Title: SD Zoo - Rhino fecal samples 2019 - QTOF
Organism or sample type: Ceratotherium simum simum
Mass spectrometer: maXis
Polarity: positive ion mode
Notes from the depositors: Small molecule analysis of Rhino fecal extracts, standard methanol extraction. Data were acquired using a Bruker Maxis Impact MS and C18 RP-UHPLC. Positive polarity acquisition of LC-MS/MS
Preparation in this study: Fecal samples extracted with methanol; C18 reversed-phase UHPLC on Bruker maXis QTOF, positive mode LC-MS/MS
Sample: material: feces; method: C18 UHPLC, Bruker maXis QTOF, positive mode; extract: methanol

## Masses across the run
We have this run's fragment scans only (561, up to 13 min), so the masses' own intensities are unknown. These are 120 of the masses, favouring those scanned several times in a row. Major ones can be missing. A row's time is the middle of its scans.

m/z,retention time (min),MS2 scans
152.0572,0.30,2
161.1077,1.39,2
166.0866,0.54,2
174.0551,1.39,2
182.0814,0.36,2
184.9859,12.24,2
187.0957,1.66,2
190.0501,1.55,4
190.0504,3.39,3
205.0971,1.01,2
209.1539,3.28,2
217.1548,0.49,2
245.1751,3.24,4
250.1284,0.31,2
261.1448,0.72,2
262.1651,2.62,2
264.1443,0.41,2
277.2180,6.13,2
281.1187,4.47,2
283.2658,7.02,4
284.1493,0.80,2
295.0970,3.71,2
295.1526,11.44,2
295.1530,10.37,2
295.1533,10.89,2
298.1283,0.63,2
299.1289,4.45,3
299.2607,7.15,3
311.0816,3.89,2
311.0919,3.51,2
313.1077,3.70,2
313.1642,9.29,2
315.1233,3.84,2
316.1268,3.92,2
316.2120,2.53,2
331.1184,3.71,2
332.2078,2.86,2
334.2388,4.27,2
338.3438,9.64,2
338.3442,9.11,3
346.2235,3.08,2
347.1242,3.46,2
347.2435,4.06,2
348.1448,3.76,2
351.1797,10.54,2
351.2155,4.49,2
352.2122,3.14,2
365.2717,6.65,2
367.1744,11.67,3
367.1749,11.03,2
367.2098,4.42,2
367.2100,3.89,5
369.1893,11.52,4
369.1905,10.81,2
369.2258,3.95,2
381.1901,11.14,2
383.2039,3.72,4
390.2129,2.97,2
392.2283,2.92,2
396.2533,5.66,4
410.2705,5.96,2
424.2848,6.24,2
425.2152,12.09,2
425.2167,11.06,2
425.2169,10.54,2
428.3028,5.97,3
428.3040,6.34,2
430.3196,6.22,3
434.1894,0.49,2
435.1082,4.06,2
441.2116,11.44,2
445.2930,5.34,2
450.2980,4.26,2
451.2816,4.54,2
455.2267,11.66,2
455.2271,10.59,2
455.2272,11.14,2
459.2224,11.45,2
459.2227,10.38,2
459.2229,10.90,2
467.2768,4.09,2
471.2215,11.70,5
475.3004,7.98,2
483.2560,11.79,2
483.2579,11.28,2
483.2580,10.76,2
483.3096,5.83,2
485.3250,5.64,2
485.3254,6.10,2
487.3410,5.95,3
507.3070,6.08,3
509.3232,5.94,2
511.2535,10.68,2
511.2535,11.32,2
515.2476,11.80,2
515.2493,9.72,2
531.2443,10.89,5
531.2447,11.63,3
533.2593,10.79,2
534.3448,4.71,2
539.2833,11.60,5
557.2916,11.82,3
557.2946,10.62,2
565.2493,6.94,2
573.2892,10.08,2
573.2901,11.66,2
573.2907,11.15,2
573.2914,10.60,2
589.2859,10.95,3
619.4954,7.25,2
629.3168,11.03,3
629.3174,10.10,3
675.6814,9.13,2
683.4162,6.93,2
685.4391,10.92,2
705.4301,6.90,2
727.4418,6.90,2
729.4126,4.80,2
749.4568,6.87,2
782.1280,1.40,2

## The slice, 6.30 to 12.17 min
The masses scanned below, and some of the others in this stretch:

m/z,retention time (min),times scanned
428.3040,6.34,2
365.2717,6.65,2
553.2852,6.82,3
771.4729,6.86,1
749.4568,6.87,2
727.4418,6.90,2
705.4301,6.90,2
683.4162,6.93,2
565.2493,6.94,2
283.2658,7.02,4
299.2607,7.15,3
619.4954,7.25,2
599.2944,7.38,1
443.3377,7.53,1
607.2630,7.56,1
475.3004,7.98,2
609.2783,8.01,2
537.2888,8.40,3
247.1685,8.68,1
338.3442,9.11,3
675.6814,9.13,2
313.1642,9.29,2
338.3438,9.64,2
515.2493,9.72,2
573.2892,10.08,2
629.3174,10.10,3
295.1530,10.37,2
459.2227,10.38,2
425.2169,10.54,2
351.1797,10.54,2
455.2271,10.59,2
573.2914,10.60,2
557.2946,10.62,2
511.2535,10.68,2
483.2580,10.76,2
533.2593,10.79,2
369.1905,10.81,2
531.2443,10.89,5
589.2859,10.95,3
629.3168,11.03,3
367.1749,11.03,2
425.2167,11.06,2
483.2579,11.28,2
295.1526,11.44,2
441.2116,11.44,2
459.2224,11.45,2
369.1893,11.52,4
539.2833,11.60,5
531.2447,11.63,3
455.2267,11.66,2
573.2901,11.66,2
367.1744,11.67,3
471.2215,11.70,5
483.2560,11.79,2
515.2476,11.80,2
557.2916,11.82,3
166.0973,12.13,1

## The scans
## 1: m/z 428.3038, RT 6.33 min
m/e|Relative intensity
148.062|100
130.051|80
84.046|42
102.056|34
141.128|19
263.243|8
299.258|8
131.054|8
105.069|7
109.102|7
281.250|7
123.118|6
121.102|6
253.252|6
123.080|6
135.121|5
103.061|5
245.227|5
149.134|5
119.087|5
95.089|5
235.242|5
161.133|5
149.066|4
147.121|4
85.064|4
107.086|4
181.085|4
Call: Ion C23H42NO6+, likely [M+H]+ of C23H41NO6; structure open.
Fragment ions: 84.046 = C4H6NO+ | 85.064 = C5H9O+ | 102.056 = C4H8NO2+ | 105.069 = C8H9+ | 107.086 = C8H11+ | 109.102 = C8H13+ | 119.087 = C9H11+ | 121.102 = C9H13+ | 123.118 = C9H15+ | 130.051 = C5H8NO3+ | 141.128 = C9H17O+ | 148.062 = C5H10NO4+ | 149.134 = C11H17+ | 161.133 = C12H17+ | 245.227 = C18H29+ | 253.252 = C17H33O+ | 281.250 = C18H33O2+

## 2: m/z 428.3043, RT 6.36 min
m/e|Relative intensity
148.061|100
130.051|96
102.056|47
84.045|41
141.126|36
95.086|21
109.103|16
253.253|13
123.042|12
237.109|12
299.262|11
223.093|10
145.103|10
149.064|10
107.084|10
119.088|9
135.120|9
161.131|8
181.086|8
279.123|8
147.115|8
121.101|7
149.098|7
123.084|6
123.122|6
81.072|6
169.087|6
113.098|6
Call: Ion C23H42NO6+, likely [M+H]+ of C23H41NO6; structure open.
Fragment ions: 84.045 = C4H6NO+ | 95.086 = C7H11+ | 102.056 = C4H8NO2+ | 130.051 = C5H8NO3+ | 145.103 = C11H13+ | 148.061 = C5H10NO4+ | 149.098 = C10H13O+ | 169.087 = C9H13O3+ | 181.086 = C10H13O3+ | 253.253 = C17H33O+

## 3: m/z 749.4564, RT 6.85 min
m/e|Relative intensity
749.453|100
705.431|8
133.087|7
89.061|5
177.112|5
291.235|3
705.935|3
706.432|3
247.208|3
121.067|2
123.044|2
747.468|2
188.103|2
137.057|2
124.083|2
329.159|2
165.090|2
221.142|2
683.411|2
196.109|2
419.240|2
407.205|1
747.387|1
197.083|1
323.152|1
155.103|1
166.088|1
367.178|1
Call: Tentative composition C34H69O17+. This scan alone may not settle the call.
Fragment ions: 89.061 = C4H9O2+ | 133.087 = C6H13O3+ | 177.112 = C8H17O4+ | 197.083 = C10H13O4+ | 247.208 = C17H27O+ | 291.235 = C19H31O2+ | 323.152 = C17H23O6+ | 367.178 = C19H27O7+ | 407.205 = C29H27O2+ | 705.431 = C32H65O16+ (loss of C2H4O) | 749.453 = C34H69O17+ (precursor)

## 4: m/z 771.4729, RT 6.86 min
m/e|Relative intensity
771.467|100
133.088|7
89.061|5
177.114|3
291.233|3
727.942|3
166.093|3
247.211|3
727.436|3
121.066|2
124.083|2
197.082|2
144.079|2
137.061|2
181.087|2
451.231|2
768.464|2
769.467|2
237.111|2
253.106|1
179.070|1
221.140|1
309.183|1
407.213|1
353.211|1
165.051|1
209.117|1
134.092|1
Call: Fragments with one fitting formula: 133.088 C6H13O3+, 89.061 C4H9O2+.

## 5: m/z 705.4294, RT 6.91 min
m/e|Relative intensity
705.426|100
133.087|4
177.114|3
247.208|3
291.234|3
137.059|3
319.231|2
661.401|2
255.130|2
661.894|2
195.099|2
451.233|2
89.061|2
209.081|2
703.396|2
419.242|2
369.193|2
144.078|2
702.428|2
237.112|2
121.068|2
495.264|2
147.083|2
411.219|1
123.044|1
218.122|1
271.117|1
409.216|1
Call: [M+H-H2O]+ of C32H66O17; a weak lead is HO-PEG16-OH, OCCOCCOCCOCCOCCOCCOCCOCCOCCOCCOCCOCCOCCOCCOCCOCCO or something close to it.

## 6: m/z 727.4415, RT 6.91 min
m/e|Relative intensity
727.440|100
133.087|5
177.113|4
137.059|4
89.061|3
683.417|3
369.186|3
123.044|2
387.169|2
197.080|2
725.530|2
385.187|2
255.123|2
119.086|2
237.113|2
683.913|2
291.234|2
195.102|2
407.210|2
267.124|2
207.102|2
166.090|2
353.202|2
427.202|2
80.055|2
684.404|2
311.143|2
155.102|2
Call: Fragments with one fitting formula: 133.087 C6H13O3+, 119.086 C9H11+, 89.061 C4H9O2+. Formula candidates: C40H64NaO10+ 0.10.

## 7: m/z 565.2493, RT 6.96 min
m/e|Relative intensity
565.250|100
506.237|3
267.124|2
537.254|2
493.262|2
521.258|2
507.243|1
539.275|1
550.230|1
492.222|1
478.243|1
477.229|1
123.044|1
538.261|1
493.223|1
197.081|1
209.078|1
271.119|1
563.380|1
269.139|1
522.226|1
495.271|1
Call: Tentative composition C33H33N4O5+. This scan alone may not settle the call.
Fragment ions: 267.124 = C14H19O5+ | 269.139 = C14H21O5+ | 271.119 = C14H15N4O2+ | 478.243 = C32H32NO3+ (loss of CHN3O2) | 492.222 = C32H30NO4+ (loss of CH3N3O) | 493.262 = C31H33N4O2+ (loss of C2O3) | 521.258 = C32H33N4O3+ (loss of CO2) | 522.226 = C31H30N4O4+• | 537.254 = C32H33N4O4+ (loss of CO) | 565.250 = C33H33N4O5+ (precursor)

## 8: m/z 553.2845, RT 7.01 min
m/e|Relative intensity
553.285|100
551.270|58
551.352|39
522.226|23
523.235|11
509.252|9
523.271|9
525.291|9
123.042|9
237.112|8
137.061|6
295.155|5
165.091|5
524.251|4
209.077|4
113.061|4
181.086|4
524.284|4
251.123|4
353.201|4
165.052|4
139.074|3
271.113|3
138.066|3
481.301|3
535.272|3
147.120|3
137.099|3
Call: Neutral losses: CO to 525.291. Fragments with one fitting formula: 113.061 C6H9O2+.

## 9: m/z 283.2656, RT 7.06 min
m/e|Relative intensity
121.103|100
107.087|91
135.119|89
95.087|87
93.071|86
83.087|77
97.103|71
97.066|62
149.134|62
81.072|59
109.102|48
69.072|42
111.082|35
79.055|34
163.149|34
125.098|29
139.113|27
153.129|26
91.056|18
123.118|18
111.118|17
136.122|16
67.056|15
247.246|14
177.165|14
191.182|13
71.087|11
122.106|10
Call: Tentative composition C18H35O2+. This scan alone may not settle the call.
Fragment ions: 71.087 = C5H11+ | 79.055 = C6H7+ | 83.087 = C6H11+ | 91.056 = C7H7+ | 93.071 = C7H9+ | 95.087 = C7H11+ | 97.066 = C6H9O+ | 97.103 = C7H13+ | 107.087 = C8H11+ | 109.102 = C8H13+ | 111.082 = C7H11O+ | 111.118 = C8H15+ | 121.103 = C9H13+ | 123.118 = C9H15+ | 125.098 = C8H13O+ | 135.119 = C10H15+ | 139.113 = C9H15O+ | 149.134 = C11H17+ | 153.129 = C10H17O+

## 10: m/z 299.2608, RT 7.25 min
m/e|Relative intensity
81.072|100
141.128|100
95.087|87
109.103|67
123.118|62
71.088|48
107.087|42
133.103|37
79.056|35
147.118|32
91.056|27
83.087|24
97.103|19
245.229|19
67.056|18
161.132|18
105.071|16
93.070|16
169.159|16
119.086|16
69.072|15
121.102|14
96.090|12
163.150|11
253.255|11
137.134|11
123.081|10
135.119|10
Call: Composition C18H35O3+; not identified further. Class: Fatty Acyls.
Fragment ions: 91.056 = C7H7+ | 93.070 = C7H9+ | 95.087 = C7H11+ | 97.103 = C7H13+ | 105.071 = C8H9+ | 107.087 = C8H11+ | 109.103 = C8H13+ | 119.086 = C9H11+ | 121.102 = C9H13+ | 123.081 = C8H11O+ | 123.118 = C9H15+ | 133.103 = C10H13+ | 135.119 = C10H15+ | 137.134 = C10H17+ | 141.128 = C9H17O+ | 147.118 = C11H15+ | 161.132 = C12H17+ | 163.150 = C12H19+ | 169.159 = C11H21O+ | 245.229 = C18H29+ (loss of 3 H2O) | 253.255 = C17H33O+ (loss of CH2O2)

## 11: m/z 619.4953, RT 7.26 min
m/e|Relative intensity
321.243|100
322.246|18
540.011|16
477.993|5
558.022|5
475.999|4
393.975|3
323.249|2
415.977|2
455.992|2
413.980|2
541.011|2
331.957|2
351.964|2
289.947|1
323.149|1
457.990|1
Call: Composition C36H68NaO6+; not identified further.

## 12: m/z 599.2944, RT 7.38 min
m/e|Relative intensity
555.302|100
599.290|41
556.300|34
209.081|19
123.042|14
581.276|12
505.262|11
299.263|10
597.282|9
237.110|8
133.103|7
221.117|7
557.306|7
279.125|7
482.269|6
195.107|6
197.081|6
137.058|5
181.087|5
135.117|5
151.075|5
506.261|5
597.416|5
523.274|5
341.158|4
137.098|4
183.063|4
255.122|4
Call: Fragments with one fitting formula: 135.117 C10H15+, 133.103 C10H13+.

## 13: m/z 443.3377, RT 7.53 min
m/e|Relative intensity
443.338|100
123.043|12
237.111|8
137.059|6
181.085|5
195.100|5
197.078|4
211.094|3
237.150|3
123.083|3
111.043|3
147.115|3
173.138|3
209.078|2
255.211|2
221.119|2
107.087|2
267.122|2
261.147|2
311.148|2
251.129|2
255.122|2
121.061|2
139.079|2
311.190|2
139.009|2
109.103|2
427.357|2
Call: Fragments with one fitting formula: 107.087 C8H11+.

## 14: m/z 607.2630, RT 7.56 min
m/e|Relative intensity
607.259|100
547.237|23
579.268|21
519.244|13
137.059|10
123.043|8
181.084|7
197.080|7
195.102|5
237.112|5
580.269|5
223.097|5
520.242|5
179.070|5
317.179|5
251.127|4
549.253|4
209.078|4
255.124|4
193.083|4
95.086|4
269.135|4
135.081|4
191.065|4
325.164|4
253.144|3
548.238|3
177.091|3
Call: Neutral losses: CO to 579.268. Fragments with one fitting formula: 95.086 C7H11+.

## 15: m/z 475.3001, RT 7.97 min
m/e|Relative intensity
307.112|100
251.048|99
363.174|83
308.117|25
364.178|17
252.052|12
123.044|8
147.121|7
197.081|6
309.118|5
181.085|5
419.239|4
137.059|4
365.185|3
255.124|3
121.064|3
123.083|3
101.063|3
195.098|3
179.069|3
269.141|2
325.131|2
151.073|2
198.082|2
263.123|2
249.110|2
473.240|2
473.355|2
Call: Ion C28H44O4P+, likely [M+H]+ of C28H43O4P; structure open.
Fragment ions: 251.048 = C12H12O4P+ | 307.112 = C16H20O4P+ | 363.174 = C20H28O4P+ | 419.239 = C24H36O4P+ (loss of C4H8)

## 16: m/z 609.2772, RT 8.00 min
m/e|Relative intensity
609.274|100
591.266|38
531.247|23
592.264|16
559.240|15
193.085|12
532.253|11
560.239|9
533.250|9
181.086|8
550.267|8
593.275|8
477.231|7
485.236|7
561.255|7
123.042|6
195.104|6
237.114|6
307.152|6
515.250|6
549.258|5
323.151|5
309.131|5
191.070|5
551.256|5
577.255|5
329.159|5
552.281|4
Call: Tentative composition C35H37N4O6+. This scan alone may not settle the call.
Fragment ions: 181.086 = C10H13O3+ | 193.085 = C6H13N2O5+ | 195.104 = C11H15O3+ | 307.152 = C24H19+ | 309.131 = C23H17O+ | 329.159 = C14H23N3O6+• | 533.250 = C34H33N2O4+ (loss of CH4N2O2) | 551.256 = C34H35N2O5+ (loss of CH2N2O) | 559.240 = C34H31N4O4+ | 561.255 = C34H33N4O4+ (loss of CH4O2) | 591.266 = C35H35N4O5+ (loss of H2O) | 609.274 = C35H37N4O6+ (precursor)

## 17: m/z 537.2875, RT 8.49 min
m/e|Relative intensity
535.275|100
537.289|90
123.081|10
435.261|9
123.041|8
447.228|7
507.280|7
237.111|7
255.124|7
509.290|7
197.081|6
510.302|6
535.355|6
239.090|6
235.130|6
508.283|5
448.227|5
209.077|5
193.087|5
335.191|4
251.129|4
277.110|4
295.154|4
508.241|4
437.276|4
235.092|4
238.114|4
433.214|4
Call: Tentative composition C33H37N4O3+. This scan alone may not settle the call.

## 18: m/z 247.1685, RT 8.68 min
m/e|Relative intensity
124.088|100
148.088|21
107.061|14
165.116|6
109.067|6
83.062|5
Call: Tentative composition C12H19N6+.
Fragment ions: 107.061 = C6H7N2+ | 124.088 = C6H10N3+ | 148.088 = C8H10N3+ (loss of C4H9N3)

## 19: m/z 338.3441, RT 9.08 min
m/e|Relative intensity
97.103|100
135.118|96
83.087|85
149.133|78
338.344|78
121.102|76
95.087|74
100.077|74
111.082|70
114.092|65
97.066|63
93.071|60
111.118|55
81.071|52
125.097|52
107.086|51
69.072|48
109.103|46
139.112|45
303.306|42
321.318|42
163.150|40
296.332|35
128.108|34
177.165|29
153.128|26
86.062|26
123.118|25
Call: Composition C22H44NO+; not identified further. Class: Fatty Acyls.
Fragment ions: 81.071 = C6H9+ | 83.087 = C6H11+ | 93.071 = C7H9+ | 95.087 = C7H11+ | 97.066 = C6H9O+ | 97.103 = C7H13+ | 100.077 = C5H10NO+ | 107.086 = C8H11+ | 109.103 = C8H13+ | 111.082 = C7H11O+ | 111.118 = C8H15+ | 114.092 = C6H12NO+ | 121.102 = C9H13+ | 123.118 = C9H15+ | 125.097 = C8H13O+ | 128.108 = C7H14NO+ | 135.118 = C10H15+ | 139.112 = C9H15O+ | 149.133 = C11H17+ | 153.128 = C10H17O+ | 163.150 = C12H19+ | 177.165 = C13H21+ | 296.332 = C20H42N+ (loss of C2H2O) | 303.306 = C22H39+ (loss of H2O + NH3) | 321.318 = C22H41O+ (loss of NH3) | 338.344 = C22H44NO+ (precursor)

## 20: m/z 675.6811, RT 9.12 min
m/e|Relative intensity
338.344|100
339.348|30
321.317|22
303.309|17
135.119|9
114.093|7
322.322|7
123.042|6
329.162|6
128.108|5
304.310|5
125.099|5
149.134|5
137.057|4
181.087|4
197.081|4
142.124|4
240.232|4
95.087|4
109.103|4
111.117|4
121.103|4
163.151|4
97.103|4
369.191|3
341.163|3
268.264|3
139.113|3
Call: Composition C44H87N2O2+; not identified further.
Fragment ions: 114.093 = C6H12NO+ | 128.108 = C7H14NO+ | 135.119 = C10H15+ | 142.124 = C8H16NO+ | 149.134 = C11H17+ | 240.232 = C15H30NO+ | 303.309 = C22H39+ | 321.317 = C22H41O+ | 338.344 = C22H44NO+

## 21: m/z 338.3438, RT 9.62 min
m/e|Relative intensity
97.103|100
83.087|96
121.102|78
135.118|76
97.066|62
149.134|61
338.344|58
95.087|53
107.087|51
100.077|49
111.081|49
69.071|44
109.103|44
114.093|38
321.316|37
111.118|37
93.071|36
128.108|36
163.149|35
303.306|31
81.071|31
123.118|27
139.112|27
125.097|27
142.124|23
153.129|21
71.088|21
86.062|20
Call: C22H43NO, seen as [M+H]+: FA 22:1 amide.
Fragment ions: 69.071 = C5H9+ | 81.071 = C6H9+ | 83.087 = C6H11+ | 93.071 = C7H9+ | 95.087 = C7H11+ | 97.066 = C6H9O+ | 97.103 = C7H13+ | 100.077 = C5H10NO+ | 107.087 = C8H11+ | 109.103 = C8H13+ | 111.081 = C7H11O+ | 111.118 = C8H15+ | 114.093 = C6H12NO+ | 121.102 = C9H13+ | 123.118 = C9H15+ | 125.097 = C8H13O+ | 128.108 = C7H14NO+ | 135.118 = C10H15+ | 139.112 = C9H15O+ | 142.124 = C8H16NO+ | 149.134 = C11H17+ | 153.129 = C10H17O+ | 163.149 = C12H19+ | 303.306 = C22H39+ (loss of H2O + NH3) | 321.316 = C22H41O+ (loss of NH3) | 338.344 = C22H44NO+ (precursor)

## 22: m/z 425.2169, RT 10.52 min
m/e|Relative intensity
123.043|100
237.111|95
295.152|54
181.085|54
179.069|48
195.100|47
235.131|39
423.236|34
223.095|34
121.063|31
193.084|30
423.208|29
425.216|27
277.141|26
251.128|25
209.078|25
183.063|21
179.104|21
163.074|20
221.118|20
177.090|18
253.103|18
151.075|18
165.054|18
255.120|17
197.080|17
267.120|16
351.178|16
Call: Ion C20H34NaO8+, likely [M+Na]+ of C20H34O8; structure open.
Fragment ions: 121.063 = C6H10NaO+ | 151.075 = C7H12NaO2+ | 163.074 = C8H12NaO2+ | 165.054 = C7H10NaO3+ | 177.090 = C9H14NaO2+ | 179.069 = C8H12NaO3+ | 179.104 = C9H16NaO2+ | 181.085 = C8H14NaO3+ | 183.063 = C7H12NaO4+ | 193.084 = C9H14NaO3+ | 195.100 = C9H16NaO3+ | 197.080 = C8H14NaO4+ | 209.078 = C9H14NaO4+ | 221.118 = C13H17O3+ | 223.095 = C10H16NaO4+ | 235.131 = C12H20NaO3+ | 237.111 = C11H18NaO4+ | 267.120 = C12H20NaO5+ | 277.141 = C14H22NaO4+ | 295.152 = C14H24NaO5+ | 351.178 = C17H28NaO6+ (loss of C3H6O2) | 425.216 = C20H34NaO8+ (precursor)

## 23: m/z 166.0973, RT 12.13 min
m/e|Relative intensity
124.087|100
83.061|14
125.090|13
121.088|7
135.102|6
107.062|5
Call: Ion C8H12N3O+, likely [M+H]+ of C8H11N3O; structure open.
Fragment ions: 83.061 = C4H7N2+ (loss of C4H5NO) | 107.062 = C6H7N2+ (loss of C2H5NO) | 124.087 = C6H10N3+ (loss of C2H2O)

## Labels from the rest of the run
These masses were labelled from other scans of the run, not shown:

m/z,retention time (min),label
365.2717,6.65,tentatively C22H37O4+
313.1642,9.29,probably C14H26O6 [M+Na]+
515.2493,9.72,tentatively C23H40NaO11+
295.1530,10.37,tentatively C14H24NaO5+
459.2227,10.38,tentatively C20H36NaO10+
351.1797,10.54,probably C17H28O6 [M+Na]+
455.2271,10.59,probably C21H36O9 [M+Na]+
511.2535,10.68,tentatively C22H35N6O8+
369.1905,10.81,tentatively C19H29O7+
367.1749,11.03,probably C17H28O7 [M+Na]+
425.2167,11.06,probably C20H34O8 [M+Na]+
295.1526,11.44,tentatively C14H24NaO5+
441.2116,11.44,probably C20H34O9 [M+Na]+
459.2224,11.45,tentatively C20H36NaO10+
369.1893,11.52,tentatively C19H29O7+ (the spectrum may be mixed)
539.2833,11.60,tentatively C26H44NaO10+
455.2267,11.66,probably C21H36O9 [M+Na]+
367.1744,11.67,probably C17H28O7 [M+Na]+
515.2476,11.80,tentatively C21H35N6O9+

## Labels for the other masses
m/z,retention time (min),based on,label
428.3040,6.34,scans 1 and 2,probably C23H41NO6 [M+H]+
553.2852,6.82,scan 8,not assigned
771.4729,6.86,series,"likely an ethoxylated polymer, in a series with steps of C2H4O"
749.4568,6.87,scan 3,"tentatively C34H69O17+, in a PEG-type series, so probably a contaminant"
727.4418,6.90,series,"likely an ethoxylated polymer, in a series with steps of C2H4O"
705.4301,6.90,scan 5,"tentatively HO-PEG16-OH or an isomer, C32H66O17 [M+H-H2O]+, usually a lab contaminant"
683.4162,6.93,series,"likely an ethoxylated polymer, in a series with steps of C2H4O"
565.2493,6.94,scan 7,tentatively C33H33N4O5+
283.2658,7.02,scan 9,tentatively C18H35O2+
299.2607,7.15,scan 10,C18H35O3+
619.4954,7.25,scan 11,C36H68NaO6+
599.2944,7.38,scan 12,not assigned
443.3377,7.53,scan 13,not assigned
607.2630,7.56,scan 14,not assigned
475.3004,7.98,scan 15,probably C28H43O4P [M+H]+
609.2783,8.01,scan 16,tentatively C35H37N4O6+
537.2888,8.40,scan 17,tentatively C33H37N4O3+
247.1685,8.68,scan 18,tentatively C12H19N6+
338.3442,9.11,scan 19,C22H44NO+
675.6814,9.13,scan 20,C44H87N2O2+
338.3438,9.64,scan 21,"putatively FA 22:1 amide, C22H43NO [M+H]+, usually a lab contaminant"
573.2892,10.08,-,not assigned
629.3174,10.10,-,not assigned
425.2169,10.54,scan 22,probably C20H34O8 [M+Na]+
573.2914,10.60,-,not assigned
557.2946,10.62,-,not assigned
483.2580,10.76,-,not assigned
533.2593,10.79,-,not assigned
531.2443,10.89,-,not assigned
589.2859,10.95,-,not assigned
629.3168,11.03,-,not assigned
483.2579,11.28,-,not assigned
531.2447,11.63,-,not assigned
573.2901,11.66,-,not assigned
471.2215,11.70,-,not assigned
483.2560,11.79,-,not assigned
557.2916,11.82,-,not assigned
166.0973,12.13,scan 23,probably C8H11N3O [M+H]+